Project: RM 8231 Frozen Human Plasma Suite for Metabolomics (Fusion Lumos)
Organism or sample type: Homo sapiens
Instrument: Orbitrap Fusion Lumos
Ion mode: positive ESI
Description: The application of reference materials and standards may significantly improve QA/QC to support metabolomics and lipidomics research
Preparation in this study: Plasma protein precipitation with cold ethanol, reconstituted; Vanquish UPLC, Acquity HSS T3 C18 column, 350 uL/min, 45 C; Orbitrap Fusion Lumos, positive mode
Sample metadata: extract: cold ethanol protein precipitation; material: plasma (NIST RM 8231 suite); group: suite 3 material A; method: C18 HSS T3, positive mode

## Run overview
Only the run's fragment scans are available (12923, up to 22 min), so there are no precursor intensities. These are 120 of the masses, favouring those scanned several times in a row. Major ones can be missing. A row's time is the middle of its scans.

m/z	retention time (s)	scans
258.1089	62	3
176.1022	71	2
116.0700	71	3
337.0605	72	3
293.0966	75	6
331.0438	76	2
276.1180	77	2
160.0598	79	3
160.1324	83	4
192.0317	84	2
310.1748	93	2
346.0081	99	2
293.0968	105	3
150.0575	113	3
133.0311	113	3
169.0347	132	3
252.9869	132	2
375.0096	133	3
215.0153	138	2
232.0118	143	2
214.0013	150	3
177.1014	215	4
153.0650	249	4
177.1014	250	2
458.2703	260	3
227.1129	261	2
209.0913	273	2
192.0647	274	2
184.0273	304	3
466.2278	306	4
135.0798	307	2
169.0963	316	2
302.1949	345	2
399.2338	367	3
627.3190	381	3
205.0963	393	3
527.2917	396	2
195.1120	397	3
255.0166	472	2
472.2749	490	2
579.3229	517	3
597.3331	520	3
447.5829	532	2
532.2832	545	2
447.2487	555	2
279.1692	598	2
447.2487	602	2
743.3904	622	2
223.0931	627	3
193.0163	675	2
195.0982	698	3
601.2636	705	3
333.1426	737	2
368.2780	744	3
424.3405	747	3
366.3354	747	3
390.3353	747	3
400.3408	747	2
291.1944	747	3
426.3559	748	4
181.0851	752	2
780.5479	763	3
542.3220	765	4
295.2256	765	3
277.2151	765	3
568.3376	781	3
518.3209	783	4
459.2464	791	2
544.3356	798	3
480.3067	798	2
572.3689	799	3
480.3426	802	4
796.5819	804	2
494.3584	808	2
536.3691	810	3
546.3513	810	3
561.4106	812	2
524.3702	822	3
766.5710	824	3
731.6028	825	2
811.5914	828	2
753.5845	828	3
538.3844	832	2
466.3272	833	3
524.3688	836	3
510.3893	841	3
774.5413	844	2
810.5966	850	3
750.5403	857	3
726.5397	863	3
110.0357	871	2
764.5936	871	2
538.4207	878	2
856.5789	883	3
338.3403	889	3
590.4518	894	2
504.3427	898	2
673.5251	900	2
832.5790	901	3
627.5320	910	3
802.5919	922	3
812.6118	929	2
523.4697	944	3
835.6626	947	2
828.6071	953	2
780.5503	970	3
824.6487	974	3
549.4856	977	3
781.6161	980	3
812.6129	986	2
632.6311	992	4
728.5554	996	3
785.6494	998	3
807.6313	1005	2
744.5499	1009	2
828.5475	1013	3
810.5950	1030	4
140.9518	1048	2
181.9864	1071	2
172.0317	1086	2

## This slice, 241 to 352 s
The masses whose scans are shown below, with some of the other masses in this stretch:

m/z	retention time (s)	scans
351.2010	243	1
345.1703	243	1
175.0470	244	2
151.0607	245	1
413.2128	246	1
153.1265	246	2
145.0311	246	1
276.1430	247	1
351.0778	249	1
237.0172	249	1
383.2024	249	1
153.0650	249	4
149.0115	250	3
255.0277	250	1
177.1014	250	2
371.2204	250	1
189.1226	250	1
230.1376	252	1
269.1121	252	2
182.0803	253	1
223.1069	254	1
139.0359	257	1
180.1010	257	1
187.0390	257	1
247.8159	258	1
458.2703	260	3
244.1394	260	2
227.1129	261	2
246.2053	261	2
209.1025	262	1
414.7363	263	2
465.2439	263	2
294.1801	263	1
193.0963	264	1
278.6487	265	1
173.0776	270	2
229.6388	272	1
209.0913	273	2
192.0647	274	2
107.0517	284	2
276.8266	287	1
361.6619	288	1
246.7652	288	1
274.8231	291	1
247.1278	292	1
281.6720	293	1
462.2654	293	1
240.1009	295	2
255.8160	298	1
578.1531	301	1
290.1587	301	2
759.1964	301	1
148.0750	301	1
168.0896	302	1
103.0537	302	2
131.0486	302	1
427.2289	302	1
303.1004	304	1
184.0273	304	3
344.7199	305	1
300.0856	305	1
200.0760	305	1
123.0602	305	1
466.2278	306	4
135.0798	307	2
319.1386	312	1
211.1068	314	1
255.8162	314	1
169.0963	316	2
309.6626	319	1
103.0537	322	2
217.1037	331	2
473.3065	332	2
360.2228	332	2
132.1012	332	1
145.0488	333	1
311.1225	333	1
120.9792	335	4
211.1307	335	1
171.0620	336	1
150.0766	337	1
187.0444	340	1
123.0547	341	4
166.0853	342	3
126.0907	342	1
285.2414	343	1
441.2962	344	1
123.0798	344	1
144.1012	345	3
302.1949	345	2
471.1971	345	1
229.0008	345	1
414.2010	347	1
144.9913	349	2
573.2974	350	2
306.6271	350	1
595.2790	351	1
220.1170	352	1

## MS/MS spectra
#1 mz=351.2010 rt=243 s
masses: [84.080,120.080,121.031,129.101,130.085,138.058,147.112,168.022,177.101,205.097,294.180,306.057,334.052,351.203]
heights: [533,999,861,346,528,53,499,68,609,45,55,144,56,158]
Likely formula C17H26N4O4 ([M+H]+, ion C17H27N4O4+). (p = 0.97).
Chance of each structure for C17H26N4O4 [M+H]+: glycylphenylalanyllysine, NCCCCC(NC(=O)C(Cc1ccccc1)NC(=O)CN)C(=O)O 0.55; not listed 0.45
Peak assignments: 84.080 C5H10N+; 120.080 C8H10N+; 129.101 C6H13N2O+; 130.085 C6H12NO2+; 147.112 C6H15N2O2+; 177.101 C10H13N2O+ (C7H14N2O3 lost); 205.097 C11H13N2O2+ (C6H14N2O2 lost); 351.203 C17H27N4O4+ (precursor)

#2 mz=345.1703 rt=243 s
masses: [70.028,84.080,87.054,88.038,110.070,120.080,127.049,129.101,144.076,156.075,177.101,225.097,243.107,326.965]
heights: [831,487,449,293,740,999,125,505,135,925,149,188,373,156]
By mass alone: 156.075 C6H10N3O2+, 144.076 C5H10N3O2+, 129.101 C6H13N2O+, 127.049 C5H7N2O2+, 120.080 C8H10N+, 110.070 C5H8N3+, 88.038 C3H6NO2+, 87.054 C3H7N2O+, 84.080 C5H10N+, 70.028 C3H4NO+. Commonly read as 120.080 (phenylalanine immonium), 110.070 (histidine immonium), 84.080 (lysine or pipecolate immonium), though other structures fit. No confident formula. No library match.

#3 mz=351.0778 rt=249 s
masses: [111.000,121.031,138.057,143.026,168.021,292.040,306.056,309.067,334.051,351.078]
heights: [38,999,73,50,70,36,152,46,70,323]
Best ion formula, uncertain: C11H19N4O5S2+. (p = 0.55).
Peak assignments: 121.031 C4H9O2S+; 138.057 C4H12NO2S+; 143.026 C5H7N2OS+; 168.021 C6H6N3OS+ (C5H13NO4S lost); 306.056 C10H16N3O4S2+ (CH3NO lost); 309.067 C9H17N4O4S2+ (C2H2O lost); 334.051 C11H16N3O5S2+ (NH3 lost); 351.078 C11H19N4O5S2+ (precursor)

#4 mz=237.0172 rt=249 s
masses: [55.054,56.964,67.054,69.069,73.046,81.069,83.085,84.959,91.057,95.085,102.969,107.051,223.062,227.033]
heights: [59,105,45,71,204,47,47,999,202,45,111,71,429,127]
By mass alone: 69.069 C5H9+, 55.054 C4H7+. No confident formula. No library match.

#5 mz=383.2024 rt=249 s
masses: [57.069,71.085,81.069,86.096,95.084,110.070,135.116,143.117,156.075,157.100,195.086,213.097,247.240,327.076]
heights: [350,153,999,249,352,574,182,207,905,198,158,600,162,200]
By mass alone: 157.100 C12H13+, 156.075 C6H10N3O2+, 143.117 C7H15N2O+, 135.116 C10H15+, 110.070 C5H8N3+, 95.084 C7H11+, 86.096 C5H12N+, 81.069 C6H9+, 71.085 C5H11+, 57.069 C4H9+. Commonly read as 110.070 (histidine immonium), 86.096 (leucine or isoleucine immonium), though other structures fit. Formula candidates: C16H27N6O5+, score 0.22. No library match.

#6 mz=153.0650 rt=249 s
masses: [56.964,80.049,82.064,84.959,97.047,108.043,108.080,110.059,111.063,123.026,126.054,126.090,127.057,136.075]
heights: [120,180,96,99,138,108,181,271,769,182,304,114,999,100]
Best ion formula, uncertain: C7H9N2O2+. Some main peaks are unassigned, so the spectrum may be mixed.

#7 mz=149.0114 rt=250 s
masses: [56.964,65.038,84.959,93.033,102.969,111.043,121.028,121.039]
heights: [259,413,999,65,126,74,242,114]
Neutral losses: C2H6O to 102.969. No confident formula. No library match.

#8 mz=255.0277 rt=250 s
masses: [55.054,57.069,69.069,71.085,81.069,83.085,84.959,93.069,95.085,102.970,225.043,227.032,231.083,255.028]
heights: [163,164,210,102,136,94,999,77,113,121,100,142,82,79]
Probably not a sample metabolite as such: calcium adduct ion, CaC8H11N2O5+. (p = 0.51)

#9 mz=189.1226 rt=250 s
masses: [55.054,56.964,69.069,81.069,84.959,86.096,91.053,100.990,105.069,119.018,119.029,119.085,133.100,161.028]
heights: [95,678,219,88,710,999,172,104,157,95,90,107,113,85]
Likely formula C8H16N2O3 ([M+H]+, ion C8H17N2O3+). Some main peaks are unassigned, so the spectrum may be mixed.

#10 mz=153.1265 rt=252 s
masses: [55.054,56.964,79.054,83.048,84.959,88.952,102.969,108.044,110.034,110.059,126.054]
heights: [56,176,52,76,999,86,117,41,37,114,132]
Likely formula C10H16O ([M+H]+, ion C10H17O+). Some main peaks are unassigned, so the spectrum may be mixed.

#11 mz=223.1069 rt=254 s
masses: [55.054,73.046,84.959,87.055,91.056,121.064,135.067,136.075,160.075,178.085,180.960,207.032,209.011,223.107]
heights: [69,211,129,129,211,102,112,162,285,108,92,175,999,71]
Ion formula C11H15N2O3+; adduct and structure open. Another ion of the same compound would help confirm this. Some main peaks are unassigned, so the spectrum may be mixed.

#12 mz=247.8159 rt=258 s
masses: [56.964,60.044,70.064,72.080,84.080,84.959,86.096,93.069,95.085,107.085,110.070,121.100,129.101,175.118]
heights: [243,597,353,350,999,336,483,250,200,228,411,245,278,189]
No confident formula. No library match.

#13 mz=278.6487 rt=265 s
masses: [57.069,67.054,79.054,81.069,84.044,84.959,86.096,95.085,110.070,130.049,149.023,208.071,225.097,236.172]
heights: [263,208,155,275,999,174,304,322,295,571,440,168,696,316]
By mass alone: 67.054 C5H7+, 57.069 C4H9+. No confident formula. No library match.

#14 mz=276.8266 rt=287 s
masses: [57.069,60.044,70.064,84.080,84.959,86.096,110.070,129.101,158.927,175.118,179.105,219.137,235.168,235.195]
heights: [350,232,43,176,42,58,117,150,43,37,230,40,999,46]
By mass alone: 60.044 C2H6NO+, 57.069 C4H9+. No confident formula. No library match.

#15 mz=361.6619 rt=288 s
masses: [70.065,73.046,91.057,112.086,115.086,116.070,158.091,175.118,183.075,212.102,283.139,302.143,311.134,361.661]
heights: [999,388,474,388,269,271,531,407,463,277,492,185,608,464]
By mass alone: 158.091 C6H12N3O2+, 116.070 C5H10NO2+, 115.086 C5H11N2O+, 112.086 C5H10N3+, 70.065 C4H8N+. Commonly read as 70.065 (proline immonium), though other structures fit. No confident formula. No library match.

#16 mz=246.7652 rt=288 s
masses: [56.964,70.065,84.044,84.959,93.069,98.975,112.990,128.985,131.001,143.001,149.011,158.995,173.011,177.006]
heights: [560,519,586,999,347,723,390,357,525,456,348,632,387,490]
No confident formula. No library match.

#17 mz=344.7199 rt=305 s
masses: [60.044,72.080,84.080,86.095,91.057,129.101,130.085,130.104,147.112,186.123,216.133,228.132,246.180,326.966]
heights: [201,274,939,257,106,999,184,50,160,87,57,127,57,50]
By mass alone: 130.085 C6H12NO2+, 129.101 C6H13N2O+, 86.095 C5H12N+, 84.080 C5H10N+, 72.080 C4H10N+, 60.044 C2H6NO+. Commonly read as 86.095 (leucine or isoleucine immonium), 84.080 (lysine or pipecolate immonium), though other structures fit. No confident formula. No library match.

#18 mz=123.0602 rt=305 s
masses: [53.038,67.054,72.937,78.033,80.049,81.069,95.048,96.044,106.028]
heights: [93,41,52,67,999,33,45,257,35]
No confident formula. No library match.

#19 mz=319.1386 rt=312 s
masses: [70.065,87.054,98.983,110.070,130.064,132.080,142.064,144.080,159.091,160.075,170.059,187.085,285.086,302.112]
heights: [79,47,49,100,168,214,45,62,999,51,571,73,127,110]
Likely Trp-Asn, NC(=O)CC(NC(=O)C(N)Cc1c[nH]c2ccccc12)C(=O)O or a close isomer (C15H18N4O4, [M+H]+). (p = 0.77). Likely class: Carboxylic acids and derivatives.
Peak assignments: 70.065 C4H8N+; 87.054 C3H7N2O+; 110.070 C5H8N3+; 130.064 C9H8N+ (C6H11N3O4 lost); 132.080 C9H10N+ (C6H9N3O4 lost); 142.064 C10H8N+ (C5H11N3O4 lost); 144.080 C10H10N+ (C5H9N3O4 lost); 159.091 C10H11N2+ (C5H8N2O4 lost); 160.075 C10H10NO+ (C5H9N3O3 lost); 170.059 C11H8NO+ (C4H11N3O3 lost); 187.085 C11H11N2O+ (C4H8N2O3 lost); 302.112 C15H16N3O4+ (NH3 lost)

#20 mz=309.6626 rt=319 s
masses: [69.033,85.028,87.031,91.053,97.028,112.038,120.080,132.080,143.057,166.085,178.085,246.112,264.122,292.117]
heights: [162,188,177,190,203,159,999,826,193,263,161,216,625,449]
By mass alone: 97.028 C5H5O2+, 91.053 C7H7+, 85.028 C4H5O2+, 69.033 C4H5O+. Commonly read as 91.053 (benzyl or tropylium), though other structures fit. No confident formula. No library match.

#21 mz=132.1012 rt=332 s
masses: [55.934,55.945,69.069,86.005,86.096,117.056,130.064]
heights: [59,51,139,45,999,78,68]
Likely formula C6H13NO2 ([M+H]+, ion C6H14NO2+). (p = 1.00). Likely class: Carboxylic acids and derivatives.
Chance of each structure for C6H13NO2 [M+H]+: Isoleucine, CCC(C)C(N)C(=O)O 0.27; Leucine, CC(C)CC(N)C(=O)O 0.05; not listed 0.68
Peak assignments: 69.069 C5H9+ (CH5NO2 lost); 86.096 C5H12N+ (CH2O2 lost)

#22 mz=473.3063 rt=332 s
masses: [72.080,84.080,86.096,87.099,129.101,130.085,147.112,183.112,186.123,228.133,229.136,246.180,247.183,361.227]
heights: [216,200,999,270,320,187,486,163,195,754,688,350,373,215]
Likely formula C21H40N6O6 ([M+H]+, ion C21H41N6O6+). (p = 0.99). Likely class: Polypeptides.
Chance of each structure for C21H40N6O6 [M+H]+: CC(C)CC(N)C(=O)NC(CC(N)=O)C(=O)NC(C(=O)NC(CCCCN)C(=O)O)C(C)C (in silico) 0.05; CCC(C)C(N)C(=O)NC(CC(N)=O)C(=O)NC(C(=O)NC(CCCCN)C(=O)O)C(C)C (in silico) 0.05; not listed 0.90
Peak assignments: 72.080 C4H10N+; 84.080 C5H10N+; 86.096 C5H12N+; 129.101 C6H13N2O+; 130.085 C6H12NO2+; 147.112 C6H15N2O2+; 183.112 C9H15N2O2+; 186.123 C8H16N3O2+; 228.133 C10H18N3O3+; 246.180 C11H24N3O3+

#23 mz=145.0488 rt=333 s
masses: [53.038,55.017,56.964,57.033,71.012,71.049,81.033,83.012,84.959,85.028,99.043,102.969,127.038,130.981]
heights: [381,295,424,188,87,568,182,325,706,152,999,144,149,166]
Ion formula C6H9O4+; adduct and structure open. (p = 0.99).
Peak assignments: 53.038 C4H5+ (C2H4O4 lost); 55.017 C3H3O+ (C3H6O3 lost); 57.033 C3H5O+ (C3H4O3 lost); 71.012 C3H3O2+ (C3H6O2 lost); 71.049 C4H7O+ (C2H2O3 lost); 81.033 C5H5O+ (CH2O2 + H2O lost); 83.012 C4H3O2+ (C2H6O2 lost); 85.028 C4H5O2+ (C2H4O2 lost); 99.043 C5H7O2+ (CH2O2 lost); 127.038 C6H7O3+ (H2O lost)

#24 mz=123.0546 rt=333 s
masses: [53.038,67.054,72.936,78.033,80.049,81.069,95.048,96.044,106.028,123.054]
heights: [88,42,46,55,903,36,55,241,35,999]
Putatively Nicotinamide (C6H6N2O, [M+H]+): NC(=O)c1cccnc1. Compound class: Organoheterocyclic compounds > Pyridines and derivatives.
Peak assignments: 53.038 C4H5+ (C2H2N2O lost); 78.033 C5H4N+ (CH3NO lost); 80.049 C5H6N+ (HNCO lost); 96.044 C5H6NO+ (HCN lost); 106.028 C6H4NO+ (NH3 lost); 123.054 C6H7N2O+ (precursor)

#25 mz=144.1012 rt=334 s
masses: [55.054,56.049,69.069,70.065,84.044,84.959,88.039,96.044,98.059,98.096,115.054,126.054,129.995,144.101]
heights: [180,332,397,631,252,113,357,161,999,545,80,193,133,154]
Ion formula C7H14NO2+; adduct and structure open. (p = 0.99).
Peak assignments: 55.054 C4H7+ (C3H7NO2 lost); 56.049 C3H6N+ (C4H8O2 lost); 69.069 C5H9+ (C2H5NO2 lost); 70.065 C4H8N+ (C3H6O2 lost); 84.044 C4H6NO+ (C3H8O lost); 88.039 C3H6NO2+ (C4H8 lost); 96.044 C5H6NO+; 98.059 C5H8NO+ (C2H6O lost); 98.096 C6H12N+ (CH2O2 lost); 144.101 C7H14NO2+ (precursor)

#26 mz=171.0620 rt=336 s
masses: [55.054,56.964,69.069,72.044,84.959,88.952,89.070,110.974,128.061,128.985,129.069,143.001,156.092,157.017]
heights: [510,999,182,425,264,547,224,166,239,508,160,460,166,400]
Best ion formula, uncertain: C6H12NaO4+. Some main peaks are unassigned, so the spectrum may be mixed.

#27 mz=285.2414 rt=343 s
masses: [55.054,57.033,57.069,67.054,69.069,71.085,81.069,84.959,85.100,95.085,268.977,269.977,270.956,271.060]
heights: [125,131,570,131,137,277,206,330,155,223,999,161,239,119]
By mass alone: 95.085 C7H11+, 85.100 C6H13+, 81.069 C6H9+, 71.085 C5H11+, 69.069 C5H9+, 67.054 C5H7+, 57.069 C4H9+, 57.033 C3H5O+, 55.054 C4H7+. No confident formula. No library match.

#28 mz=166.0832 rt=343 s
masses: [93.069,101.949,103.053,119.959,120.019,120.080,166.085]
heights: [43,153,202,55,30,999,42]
Ion formula C7H13NNaO2+; adduct and structure open. Another ion of the same compound would help confirm this.

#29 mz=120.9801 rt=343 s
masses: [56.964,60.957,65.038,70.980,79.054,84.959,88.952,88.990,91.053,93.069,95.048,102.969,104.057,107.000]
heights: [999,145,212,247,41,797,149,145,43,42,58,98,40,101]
Probably not a sample metabolite as such: calcium adduct ion, CaCH5O4+. (p = 0.56)

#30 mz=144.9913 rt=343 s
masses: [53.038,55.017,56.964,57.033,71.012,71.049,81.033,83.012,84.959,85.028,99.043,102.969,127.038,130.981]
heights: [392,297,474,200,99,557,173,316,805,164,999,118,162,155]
By mass alone: 83.012 C4H3O2+, 71.012 C3H3O2+. No confident formula. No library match.

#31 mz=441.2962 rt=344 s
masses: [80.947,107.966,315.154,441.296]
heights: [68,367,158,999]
Best ion formula, uncertain: C26H42NaO4+.

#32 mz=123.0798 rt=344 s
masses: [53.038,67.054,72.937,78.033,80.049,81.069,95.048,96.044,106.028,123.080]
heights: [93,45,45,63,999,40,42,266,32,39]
Best ion formula, uncertain: C8H11O+. Another ion of the same compound would help confirm this. Some main peaks are unassigned, so the spectrum may be mixed.

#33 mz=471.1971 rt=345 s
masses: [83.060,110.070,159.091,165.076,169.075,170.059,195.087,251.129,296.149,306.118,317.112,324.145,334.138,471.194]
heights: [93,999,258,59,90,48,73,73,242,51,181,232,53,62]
Likely NC(Cc1cnc[nH]1)C(=O)NC(Cc1c[nH]c2ccccc12)C(=O)NC(CCC(=O)O)C(=O)O or a close isomer (C22H26N6O6, [M+H]+). (p = 0.76). Likely class: Polypeptides.
Peak assignments: 83.060 C4H7N2+; 110.070 C5H8N3+; 159.091 C10H11N2+; 165.076 C7H9N4O+; 169.075 C11H9N2+; 170.059 C11H8NO+; 195.087 C8H11N4O2+; 306.118 C13H16N5O4+ (C9H11NO2 lost); 317.112 C16H17N2O5+ (C6H10N4O lost); 324.145 C19H20N2O3+•; 334.138 C16H20N3O5+ (C6H7N3O lost); 471.194 C22H27N6O6+ (precursor)

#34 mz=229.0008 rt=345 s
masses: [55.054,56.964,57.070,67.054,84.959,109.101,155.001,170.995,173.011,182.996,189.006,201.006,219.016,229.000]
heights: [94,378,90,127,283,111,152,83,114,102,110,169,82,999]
Neutral losses: CO to 201.006, CH2O2 to 182.996, C2H2O3 to 155.001. No confident formula. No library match.

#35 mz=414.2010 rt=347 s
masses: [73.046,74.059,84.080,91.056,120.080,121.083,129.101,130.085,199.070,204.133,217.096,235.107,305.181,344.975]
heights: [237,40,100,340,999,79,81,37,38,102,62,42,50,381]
Best ion formula, uncertain: C22H28N3O5+. (p = 0.51).
Peak assignments: 84.080 C5H10N+; 120.080 C8H10N+; 129.101 C6H13N2O+; 204.133 C8H18N3O3+; 217.096 C12H13N2O2+ (C10H15NO3 lost)

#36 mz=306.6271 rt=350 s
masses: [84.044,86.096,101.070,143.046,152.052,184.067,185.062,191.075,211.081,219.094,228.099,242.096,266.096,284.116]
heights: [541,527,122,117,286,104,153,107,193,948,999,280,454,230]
By mass alone: 101.070 C4H9N2O+, 86.096 C5H12N+, 84.044 C4H6NO+. Commonly read as 86.096 (leucine or isoleucine immonium), 84.044 (glutamate or glutamine fragment), though other structures fit. No confident formula. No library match.

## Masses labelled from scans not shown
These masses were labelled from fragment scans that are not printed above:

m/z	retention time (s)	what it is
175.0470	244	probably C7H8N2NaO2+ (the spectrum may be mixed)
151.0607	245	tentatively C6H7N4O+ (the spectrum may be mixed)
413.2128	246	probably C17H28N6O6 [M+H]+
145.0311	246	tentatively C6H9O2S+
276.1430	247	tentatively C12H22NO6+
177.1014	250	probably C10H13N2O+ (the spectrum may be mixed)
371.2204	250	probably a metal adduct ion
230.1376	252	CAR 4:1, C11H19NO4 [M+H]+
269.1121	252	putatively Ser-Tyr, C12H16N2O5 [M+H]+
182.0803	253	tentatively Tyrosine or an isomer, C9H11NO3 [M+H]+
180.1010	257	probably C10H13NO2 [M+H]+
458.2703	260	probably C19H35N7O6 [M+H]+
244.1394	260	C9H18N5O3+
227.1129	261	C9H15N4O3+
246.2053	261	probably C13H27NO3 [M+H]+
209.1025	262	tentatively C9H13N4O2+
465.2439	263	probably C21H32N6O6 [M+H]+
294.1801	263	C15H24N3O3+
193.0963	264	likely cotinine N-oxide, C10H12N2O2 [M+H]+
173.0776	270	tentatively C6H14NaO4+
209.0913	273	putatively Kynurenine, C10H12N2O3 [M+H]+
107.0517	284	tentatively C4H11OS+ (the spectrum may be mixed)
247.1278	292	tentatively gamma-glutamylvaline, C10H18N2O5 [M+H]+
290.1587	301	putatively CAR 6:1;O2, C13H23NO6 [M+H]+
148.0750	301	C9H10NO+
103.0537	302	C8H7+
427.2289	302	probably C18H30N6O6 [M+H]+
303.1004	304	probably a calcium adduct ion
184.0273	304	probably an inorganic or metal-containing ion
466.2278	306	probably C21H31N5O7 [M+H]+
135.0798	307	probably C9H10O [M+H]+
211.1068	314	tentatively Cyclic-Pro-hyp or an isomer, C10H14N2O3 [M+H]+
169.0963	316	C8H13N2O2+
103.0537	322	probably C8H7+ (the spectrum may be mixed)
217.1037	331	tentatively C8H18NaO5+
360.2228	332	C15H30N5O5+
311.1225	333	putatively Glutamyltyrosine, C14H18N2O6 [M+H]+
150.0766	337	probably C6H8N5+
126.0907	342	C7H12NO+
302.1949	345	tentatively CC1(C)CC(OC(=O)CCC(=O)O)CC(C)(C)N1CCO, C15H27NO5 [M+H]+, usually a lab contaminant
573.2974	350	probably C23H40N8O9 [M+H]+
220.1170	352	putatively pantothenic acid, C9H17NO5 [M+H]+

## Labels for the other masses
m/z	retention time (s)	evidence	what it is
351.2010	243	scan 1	probably C17H26N4O4 [M+H]+
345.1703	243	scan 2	unknown
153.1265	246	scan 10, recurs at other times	probably C10H16O [M+H]+ (the spectrum may be mixed) (perhaps background, or a peak's tail)
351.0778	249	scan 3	tentatively C11H19N4O5S2+
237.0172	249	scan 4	unknown
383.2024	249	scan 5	unknown
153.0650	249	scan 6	tentatively C7H9N2O2+ (the spectrum may be mixed)
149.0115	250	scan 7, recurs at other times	unknown (perhaps background, or a peak's tail)
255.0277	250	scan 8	probably a calcium adduct ion
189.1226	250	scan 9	probably C8H16N2O3 [M+H]+ (the spectrum may be mixed)
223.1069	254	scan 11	probably C11H15N2O3+ (the spectrum may be mixed)
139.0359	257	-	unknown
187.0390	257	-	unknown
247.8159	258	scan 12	unknown
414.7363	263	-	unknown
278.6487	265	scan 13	unknown
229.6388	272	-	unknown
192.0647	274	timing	probably [M+H-NH3]+ of the molecule that gives 209.0913 (putatively Kynurenine)
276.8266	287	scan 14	unknown
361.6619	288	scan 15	unknown
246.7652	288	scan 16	unknown
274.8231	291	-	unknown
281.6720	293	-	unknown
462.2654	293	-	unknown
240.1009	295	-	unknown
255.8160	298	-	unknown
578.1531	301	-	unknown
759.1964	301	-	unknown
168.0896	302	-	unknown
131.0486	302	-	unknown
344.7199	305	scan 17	unknown
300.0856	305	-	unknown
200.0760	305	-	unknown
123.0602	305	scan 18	unknown
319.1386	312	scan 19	likely Trp-Asn or an isomer, C15H18N4O4 [M+H]+
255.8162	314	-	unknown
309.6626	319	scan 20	unknown
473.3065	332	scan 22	probably C21H40N6O6 [M+H]+
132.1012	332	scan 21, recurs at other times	probably C6H13NO2 [M+H]+ (perhaps background, or a peak's tail)
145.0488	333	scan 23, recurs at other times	C6H9O4+ (perhaps background, or a peak's tail)
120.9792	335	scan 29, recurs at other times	probably a calcium adduct ion (perhaps background, or a peak's tail)
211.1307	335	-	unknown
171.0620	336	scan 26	tentatively C6H12NaO4+ (the spectrum may be mixed)
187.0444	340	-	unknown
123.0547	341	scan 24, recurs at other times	putatively Nicotinamide, C6H6N2O [M+H]+ (perhaps background, or a peak's tail)
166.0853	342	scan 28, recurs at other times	probably C7H13NNaO2+ (perhaps background, or a peak's tail)
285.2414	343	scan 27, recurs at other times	unknown (perhaps background, or a peak's tail)
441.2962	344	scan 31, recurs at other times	tentatively C26H42NaO4+ (perhaps background, or a peak's tail)
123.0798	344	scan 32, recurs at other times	tentatively C8H11O+ (the spectrum may be mixed) (perhaps background, or a peak's tail)
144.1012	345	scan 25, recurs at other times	C7H14NO2+ (perhaps background, or a peak's tail)
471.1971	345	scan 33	likely NC(Cc1cnc[nH]1)C(=O)NC(Cc1c[nH]c2ccccc12)C(=O)NC(CCC(=O)O)C(=O)O or an isomer, C22H26N6O6 [M+H]+
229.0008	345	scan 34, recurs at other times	unknown (perhaps background, or a peak's tail)
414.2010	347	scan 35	tentatively C22H28N3O5+
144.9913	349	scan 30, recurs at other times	unknown (perhaps background, or a peak's tail)
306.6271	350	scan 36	unknown
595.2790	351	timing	probably [M+Na]+ of the molecule that gives 573.2974 (C23H40N8O9)

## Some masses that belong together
- At 273 s, 2 masses probably come from one molecule, putatively Kynurenine (C10H12N2O3): 209.0913 [M+H]+ and 192.0647 [M+H-NH3]+.
- At 350 s, 2 masses probably come from one molecule, C23H40N8O9: 573.2974 [M+H]+ and 595.2790 [M+Na]+.